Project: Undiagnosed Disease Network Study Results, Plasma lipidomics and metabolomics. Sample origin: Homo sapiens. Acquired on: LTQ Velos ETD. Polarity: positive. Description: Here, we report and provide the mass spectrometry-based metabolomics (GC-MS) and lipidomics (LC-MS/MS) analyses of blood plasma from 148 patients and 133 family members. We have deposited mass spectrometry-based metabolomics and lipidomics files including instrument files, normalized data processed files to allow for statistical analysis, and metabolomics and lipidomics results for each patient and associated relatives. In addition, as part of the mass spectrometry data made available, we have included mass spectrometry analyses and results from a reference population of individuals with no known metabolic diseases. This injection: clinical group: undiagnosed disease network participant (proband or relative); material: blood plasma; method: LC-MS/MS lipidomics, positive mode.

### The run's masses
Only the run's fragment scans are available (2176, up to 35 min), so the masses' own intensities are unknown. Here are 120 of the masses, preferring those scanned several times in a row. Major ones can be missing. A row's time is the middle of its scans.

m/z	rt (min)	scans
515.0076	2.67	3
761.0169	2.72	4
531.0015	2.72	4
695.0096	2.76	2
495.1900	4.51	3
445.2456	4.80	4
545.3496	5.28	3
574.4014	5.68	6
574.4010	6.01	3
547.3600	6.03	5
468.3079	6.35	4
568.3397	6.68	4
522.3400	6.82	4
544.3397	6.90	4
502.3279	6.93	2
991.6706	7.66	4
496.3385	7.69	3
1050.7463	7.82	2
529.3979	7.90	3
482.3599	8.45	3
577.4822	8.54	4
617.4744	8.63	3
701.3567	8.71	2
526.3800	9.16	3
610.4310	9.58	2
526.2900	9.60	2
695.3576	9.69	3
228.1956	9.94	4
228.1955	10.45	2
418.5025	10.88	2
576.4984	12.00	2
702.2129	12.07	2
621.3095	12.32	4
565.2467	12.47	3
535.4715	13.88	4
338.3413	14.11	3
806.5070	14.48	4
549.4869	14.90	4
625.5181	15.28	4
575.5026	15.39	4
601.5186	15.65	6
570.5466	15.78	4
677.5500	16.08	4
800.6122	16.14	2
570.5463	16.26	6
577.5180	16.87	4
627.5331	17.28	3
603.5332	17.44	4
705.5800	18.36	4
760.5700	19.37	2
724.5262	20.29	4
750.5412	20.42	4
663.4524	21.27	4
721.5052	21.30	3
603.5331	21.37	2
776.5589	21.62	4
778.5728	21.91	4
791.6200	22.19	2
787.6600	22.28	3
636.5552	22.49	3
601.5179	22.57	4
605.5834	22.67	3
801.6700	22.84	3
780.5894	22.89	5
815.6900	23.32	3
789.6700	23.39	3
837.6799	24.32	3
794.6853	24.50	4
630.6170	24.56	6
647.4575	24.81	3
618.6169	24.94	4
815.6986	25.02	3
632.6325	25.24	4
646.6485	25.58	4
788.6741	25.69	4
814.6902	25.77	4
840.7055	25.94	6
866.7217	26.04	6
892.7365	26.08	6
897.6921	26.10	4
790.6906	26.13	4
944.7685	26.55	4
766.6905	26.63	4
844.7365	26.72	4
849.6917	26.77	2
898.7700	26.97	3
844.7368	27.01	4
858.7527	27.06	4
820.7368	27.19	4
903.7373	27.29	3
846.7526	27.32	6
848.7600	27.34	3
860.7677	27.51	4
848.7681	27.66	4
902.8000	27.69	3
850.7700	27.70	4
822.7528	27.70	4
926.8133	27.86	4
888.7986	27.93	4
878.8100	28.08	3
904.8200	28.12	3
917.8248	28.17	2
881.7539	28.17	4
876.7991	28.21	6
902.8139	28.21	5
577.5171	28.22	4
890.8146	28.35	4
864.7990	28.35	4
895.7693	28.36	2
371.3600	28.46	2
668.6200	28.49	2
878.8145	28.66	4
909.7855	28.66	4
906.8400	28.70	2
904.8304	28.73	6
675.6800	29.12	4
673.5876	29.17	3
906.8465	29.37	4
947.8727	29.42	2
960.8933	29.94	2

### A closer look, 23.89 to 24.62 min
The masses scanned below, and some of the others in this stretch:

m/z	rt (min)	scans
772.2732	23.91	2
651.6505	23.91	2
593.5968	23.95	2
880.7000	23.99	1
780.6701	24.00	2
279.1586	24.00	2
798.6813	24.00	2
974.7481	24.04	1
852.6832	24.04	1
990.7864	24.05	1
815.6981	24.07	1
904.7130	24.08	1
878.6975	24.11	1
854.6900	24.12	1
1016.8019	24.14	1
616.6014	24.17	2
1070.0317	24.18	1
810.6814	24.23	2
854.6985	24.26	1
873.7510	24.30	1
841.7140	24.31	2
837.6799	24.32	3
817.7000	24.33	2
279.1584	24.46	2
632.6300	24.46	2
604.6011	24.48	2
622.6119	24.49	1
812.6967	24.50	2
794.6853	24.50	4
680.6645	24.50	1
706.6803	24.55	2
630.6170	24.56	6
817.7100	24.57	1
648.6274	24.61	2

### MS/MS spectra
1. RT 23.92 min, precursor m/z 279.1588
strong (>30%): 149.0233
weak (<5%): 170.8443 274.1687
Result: Ion C16H23O4+, likely [M+H]+ of C16H22O4; structure open. (p = 0.89).
Fragment ions: 149.0233 C8H5O3+
Structure candidates for C16H22O4 [M+H]+, most likely first: Dibutyl phthalate, CCCCOC(=O)c1ccccc1C(=O)OCCCC (0.29); Diisobutyl phthalate, CC(C)COC(=O)c1ccccc1C(=O)OCC(C)C (0.08); Octyl hydrogen phthalate, CCCCCCCCOC(=O)c1ccccc1C(=O)O (0.06); something else (0.57)

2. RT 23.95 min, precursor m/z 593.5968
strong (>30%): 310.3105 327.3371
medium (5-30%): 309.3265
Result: Likely CCCCCCCCCCCCCCCCCC(=O)NCCNC(=O)CCCCCCCCCCCCCCCCC or a close isomer (C38H76N2O2, [M+H]+). (p = 0.75). Likely class: Fatty Acyls.
Fragment ions: 309.3265 C20H41N2+; 310.3105 C20H40NO+; 327.3371 C20H43N2O+

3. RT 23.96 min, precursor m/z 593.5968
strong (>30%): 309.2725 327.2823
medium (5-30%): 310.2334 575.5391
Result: Best ion formula, uncertain: C38H77N2O2+. A better scan would help confirm this. Much of the strong signal is not assigned to this ion.

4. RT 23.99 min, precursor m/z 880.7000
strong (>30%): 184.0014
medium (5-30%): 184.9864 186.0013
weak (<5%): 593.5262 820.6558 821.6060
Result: Tentatively the lipid PC O-44:5 (C52H96NO7P, [M+H]+). What was isolated is the M+2 isotope of that ion. (p = 0.56)

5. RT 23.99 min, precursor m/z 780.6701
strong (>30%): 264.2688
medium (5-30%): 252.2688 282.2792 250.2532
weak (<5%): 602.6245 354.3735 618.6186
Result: Ion C47H90NO7+, likely [M+H-H2O]+ of C47H91NO8; structure open. (p = 0.99). Likely class: Sphingolipids.
Fragment ions: 250.2532 C17H32N+; 252.2688 C17H34N+; 264.2688 C18H34N+; 282.2792 C18H36NO+; 602.6245 C41H80NO+

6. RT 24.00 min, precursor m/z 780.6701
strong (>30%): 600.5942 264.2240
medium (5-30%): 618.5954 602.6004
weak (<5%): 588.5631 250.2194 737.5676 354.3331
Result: Ion C47H90NO7+, likely [M+H-H2O]+ of C47H91NO8; structure open. A better scan would help confirm this. (p = 0.92).
Fragment ions: 600.5942 C37H78NO4+; 618.5954 C44H76N+

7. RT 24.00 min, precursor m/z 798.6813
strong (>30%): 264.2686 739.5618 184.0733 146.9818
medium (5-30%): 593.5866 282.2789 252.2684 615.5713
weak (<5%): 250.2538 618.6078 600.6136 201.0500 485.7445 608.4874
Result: Fragments are those of a hexosylceramide. Mass fits HexCer 18:1;O2/23:0, C47H91NO8, as [M+H]+. Double-bond positions are not determined.
Fragment ions: 250.2538 C17H32N+; 252.2684 C17H34N+; 264.2686 C18H34N+; 282.2789 C18H36NO+; 593.5866 C39H77O3+

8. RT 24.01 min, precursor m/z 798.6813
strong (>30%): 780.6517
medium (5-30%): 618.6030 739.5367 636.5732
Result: Composition C47H92NO8+; not identified further. A better scan would help confirm this.

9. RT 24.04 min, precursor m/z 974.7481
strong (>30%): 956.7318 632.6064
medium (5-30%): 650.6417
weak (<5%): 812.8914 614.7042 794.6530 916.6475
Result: Best ion formula, uncertain: C54H104NO13+.

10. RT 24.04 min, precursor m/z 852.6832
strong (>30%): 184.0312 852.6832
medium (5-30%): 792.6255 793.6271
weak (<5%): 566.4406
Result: Probably PC O-42:4, C50H94NO7P, as [M+H]+. A better scan would help confirm this. (p = 0.77).
Fragment ions: 792.6255 C47H87NO6P+ loss of C3H8O; 852.6832 C50H95NO7P+ precursor

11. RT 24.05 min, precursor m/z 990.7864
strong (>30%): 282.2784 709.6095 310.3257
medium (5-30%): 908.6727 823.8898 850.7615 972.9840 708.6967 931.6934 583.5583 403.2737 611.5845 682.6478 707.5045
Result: Best ion formula, uncertain: C59H109NO8P+. (p = 0.80). Likely class: Glycerophospholipids.
Fragment ions: 282.2784 C18H36NO+; 682.6478 C46H84NO2+

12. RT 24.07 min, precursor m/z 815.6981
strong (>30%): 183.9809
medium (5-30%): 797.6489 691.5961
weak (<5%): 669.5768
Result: Best ion formula, uncertain: C47H96N2O6P+.

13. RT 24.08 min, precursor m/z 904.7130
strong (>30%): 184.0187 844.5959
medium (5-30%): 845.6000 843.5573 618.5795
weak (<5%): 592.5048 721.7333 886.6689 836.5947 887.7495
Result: Best ion formula, uncertain: C54H99NO7P+. A better scan would help confirm this. Much of the strong signal is not assigned to this ion.

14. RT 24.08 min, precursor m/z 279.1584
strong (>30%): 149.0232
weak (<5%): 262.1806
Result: Ion C16H23O4+, likely [M+H]+ of C16H22O4; structure open. (p = 0.91). Likely class: Benzene and substituted derivatives.
Fragment ions: 149.0232 C8H5O3+
Structure candidates for C16H22O4 [M+H]+, most likely first: Dibutyl phthalate, CCCCOC(=O)c1ccccc1C(=O)OCCCC (0.29); Diisobutyl phthalate, CC(C)COC(=O)c1ccccc1C(=O)OCC(C)C (0.09); Octyl hydrogen phthalate, CCCCCCCCOC(=O)c1ccccc1C(=O)O (0.07); something else (0.55)

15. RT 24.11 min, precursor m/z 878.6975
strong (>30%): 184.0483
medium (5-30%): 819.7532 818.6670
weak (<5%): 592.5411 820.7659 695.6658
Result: Best ion formula, uncertain: C52H97NO7P+.

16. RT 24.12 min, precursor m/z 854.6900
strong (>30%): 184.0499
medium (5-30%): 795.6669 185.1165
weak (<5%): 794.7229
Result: Best ion formula, uncertain: C50H95NO7P+. What was isolated is the M+2 isotope of that ion. (p = 0.52)

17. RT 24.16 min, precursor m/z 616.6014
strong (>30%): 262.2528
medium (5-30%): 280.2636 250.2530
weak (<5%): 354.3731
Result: Composition C41H78NO2+; not identified further. (p = 0.99). Likely class: Fatty Acyls.
Fragment ions: 250.2530 C17H32N+; 262.2528 C18H32N+; 280.2636 C18H34NO+

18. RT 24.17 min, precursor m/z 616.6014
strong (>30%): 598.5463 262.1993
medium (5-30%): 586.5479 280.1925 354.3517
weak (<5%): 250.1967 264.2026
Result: Composition C41H78NO2+; not identified further. A better scan would help confirm this. Much of the strong signal is not assigned to this ion.

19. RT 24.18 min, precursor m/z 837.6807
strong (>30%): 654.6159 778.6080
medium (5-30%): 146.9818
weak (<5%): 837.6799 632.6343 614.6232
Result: Probably SM 42:1;O2, C47H95N2O6P, as [M+Na]+. (p = 0.83).
Fragment ions: 146.9818 C2H5NaO4P+; 778.6080 C44H86NNaO6P+ loss of C3H9N; 837.6799 C47H95N2NaO6P+ precursor

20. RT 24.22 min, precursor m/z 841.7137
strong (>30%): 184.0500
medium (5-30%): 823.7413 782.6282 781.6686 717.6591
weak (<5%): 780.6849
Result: Probably SM 44:2;O2, C49H97N2O6P, as [M+H]+. A better scan would help confirm this. (p = 0.76)

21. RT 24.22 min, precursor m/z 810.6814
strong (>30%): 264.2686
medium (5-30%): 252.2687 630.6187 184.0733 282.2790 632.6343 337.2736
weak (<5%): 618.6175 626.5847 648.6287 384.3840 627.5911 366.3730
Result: The fragments point to hexosylceramide: HexCer 18:1;O2/24:1, C48H91NO8, [M+H]+.
Fragment ions: 252.2687 C17H34N+; 264.2686 C18H34N+; 282.2790 C18H36NO+; 337.2736 C21H37O3+; 630.6187 C42H80NO2+; 632.6343 C42H82NO2+

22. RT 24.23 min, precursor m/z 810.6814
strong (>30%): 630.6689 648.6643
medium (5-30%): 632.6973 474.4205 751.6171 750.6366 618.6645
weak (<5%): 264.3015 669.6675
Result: Tentatively the lipid HexCer 42:2;O2 (C48H91NO8, [M+H]+). A better scan would help confirm this. (p = 0.67).
Fragment ions: 648.6643 C43H86NO2+

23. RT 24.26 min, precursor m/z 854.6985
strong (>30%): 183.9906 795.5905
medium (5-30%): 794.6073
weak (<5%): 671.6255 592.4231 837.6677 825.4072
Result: Best ion formula, uncertain: C50H97NO7P+. A better scan would help confirm this.

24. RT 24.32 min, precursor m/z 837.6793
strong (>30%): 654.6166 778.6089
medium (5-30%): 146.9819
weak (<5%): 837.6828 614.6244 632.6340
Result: Probably SM 42:1;O2, C47H95N2O6P, as [M+Na]+. (p = 0.83).
Fragment ions: 146.9819 C2H5NaO4P+; 778.6089 C44H86NNaO6P+ loss of C3H9N; 837.6828 C47H95N2NaO6P+ precursor

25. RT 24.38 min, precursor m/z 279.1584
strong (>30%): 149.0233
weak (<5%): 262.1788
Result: Ion C16H23O4+, likely [M+H]+ of C16H22O4; structure open. (p = 0.90). Likely class: Benzene and substituted derivatives.
Fragment ions: 149.0233 C8H5O3+

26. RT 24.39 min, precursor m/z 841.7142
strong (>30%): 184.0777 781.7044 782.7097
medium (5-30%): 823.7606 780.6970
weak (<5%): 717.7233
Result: Best ion formula, uncertain: C49H98N2O6P+.

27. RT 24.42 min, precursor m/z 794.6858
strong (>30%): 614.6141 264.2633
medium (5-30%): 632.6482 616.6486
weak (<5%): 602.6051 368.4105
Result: Best ion formula, uncertain: C48H92NO7+.

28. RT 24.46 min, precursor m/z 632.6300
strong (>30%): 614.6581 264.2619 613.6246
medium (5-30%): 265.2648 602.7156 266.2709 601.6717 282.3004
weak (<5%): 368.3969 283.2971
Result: Reads as inorganic or metal-containing ion. A better scan would help confirm this. (p = 0.78)

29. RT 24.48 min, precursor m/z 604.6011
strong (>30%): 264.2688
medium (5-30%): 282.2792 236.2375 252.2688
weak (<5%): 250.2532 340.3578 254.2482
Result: Composition C40H78NO2+; not identified further. (p = 1.00). Likely class: Sphingolipids.
Fragment ions: 236.2375 C16H30N+; 250.2532 C17H32N+; 252.2688 C17H34N+; 264.2688 C18H34N+; 282.2792 C18H36NO+

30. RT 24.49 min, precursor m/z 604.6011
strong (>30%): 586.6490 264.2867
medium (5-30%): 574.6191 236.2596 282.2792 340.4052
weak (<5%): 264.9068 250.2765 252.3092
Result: Best ion formula, uncertain: C40H78NO2+. A better scan would help confirm this. Much of the strong signal is not assigned to this ion.

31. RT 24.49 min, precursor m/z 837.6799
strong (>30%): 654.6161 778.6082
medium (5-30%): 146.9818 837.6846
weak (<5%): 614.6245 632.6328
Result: Probably SM 42:1;O2, C47H95N2O6P, as [M+Na]+. (p = 0.83).
Fragment ions: 146.9818 C2H5NaO4P+; 778.6082 C44H86NNaO6P+ loss of C3H9N; 837.6846 C47H95N2NaO6P+ precursor

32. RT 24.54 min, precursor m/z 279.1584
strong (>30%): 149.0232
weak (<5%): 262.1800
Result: Ion C16H23O4+, likely [M+H]+ of C16H22O4; structure open. (p = 0.79). Likely class: Benzene and substituted derivatives.
Fragment ions: 149.0232 C8H5O3+
Structure candidates for C16H22O4 [M+H]+, most likely first: Dibutyl phthalate, CCCCOC(=O)c1ccccc1C(=O)OCCCC (0.27); Diisobutyl phthalate, CC(C)COC(=O)c1ccccc1C(=O)OCC(C)C (0.08); Octyl hydrogen phthalate, CCCCCCCCOC(=O)c1ccccc1C(=O)O (0.07); something else (0.58)

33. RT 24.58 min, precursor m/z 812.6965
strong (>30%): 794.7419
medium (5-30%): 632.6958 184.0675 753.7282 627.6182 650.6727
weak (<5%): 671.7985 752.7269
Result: Composition C48H94NO8+; not identified further. A better scan would help confirm this. Much of the strong signal is not assigned to this ion.

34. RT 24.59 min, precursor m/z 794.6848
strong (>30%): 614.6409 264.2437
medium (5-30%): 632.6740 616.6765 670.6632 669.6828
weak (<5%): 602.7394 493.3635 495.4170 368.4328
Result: Composition C48H92NO7+; not identified further. A better scan would help confirm this.

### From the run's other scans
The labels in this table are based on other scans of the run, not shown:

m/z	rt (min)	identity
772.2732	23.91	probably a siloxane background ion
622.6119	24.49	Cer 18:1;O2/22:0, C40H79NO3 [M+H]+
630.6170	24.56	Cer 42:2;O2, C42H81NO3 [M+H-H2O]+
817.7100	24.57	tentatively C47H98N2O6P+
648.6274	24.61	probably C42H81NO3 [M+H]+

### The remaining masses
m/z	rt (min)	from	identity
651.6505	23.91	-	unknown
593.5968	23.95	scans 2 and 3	likely CCCCCCCCCCCCCCCCCC(=O)NCCNC(=O)CCCCCCCCCCCCCCCCC or an isomer, C38H76N2O2 [M+H]+, usually a lab contaminant
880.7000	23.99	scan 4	perhaps an isotope peak of C52H97NO7P+
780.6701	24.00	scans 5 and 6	probably C47H91NO8 [M+H-H2O]+
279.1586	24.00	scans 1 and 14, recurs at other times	probably C16H22O4 [M+H]+ (perhaps background, or a peak's tail)
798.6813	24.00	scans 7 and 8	HexCer 18:1;O2/23:0, C47H91NO8 [M+H]+
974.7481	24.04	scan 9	tentatively C54H104NO13+
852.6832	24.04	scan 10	likely PC O-42:4, C50H94NO7P [M+H]+
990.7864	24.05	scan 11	tentatively C59H109NO8P+
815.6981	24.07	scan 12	tentatively C47H96N2O6P+
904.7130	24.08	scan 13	tentatively C54H99NO7P+ (the spectrum may be mixed)
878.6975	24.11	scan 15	tentatively C52H97NO7P+
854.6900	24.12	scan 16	perhaps an isotope peak of C50H95NO7P+
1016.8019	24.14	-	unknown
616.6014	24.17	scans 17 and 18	C41H78NO2+
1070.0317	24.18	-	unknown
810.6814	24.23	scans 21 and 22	HexCer 18:1;O2/24:1, C48H91NO8 [M+H]+
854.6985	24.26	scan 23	tentatively C50H97NO7P+
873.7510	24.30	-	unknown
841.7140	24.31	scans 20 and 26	likely SM 44:2;O2, C49H97N2O6P [M+H]+
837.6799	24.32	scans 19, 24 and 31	likely SM 42:1;O2, C47H95N2O6P [M+Na]+
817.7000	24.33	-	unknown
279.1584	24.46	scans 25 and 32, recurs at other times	probably C16H22O4 [M+H]+ (perhaps background, or a peak's tail)
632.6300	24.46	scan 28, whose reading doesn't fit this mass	unknown
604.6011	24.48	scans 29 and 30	C40H78NO2+
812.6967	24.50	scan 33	probably C48H94NO8+ (the spectrum may be mixed)
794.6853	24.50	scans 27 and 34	tentatively C48H92NO7+
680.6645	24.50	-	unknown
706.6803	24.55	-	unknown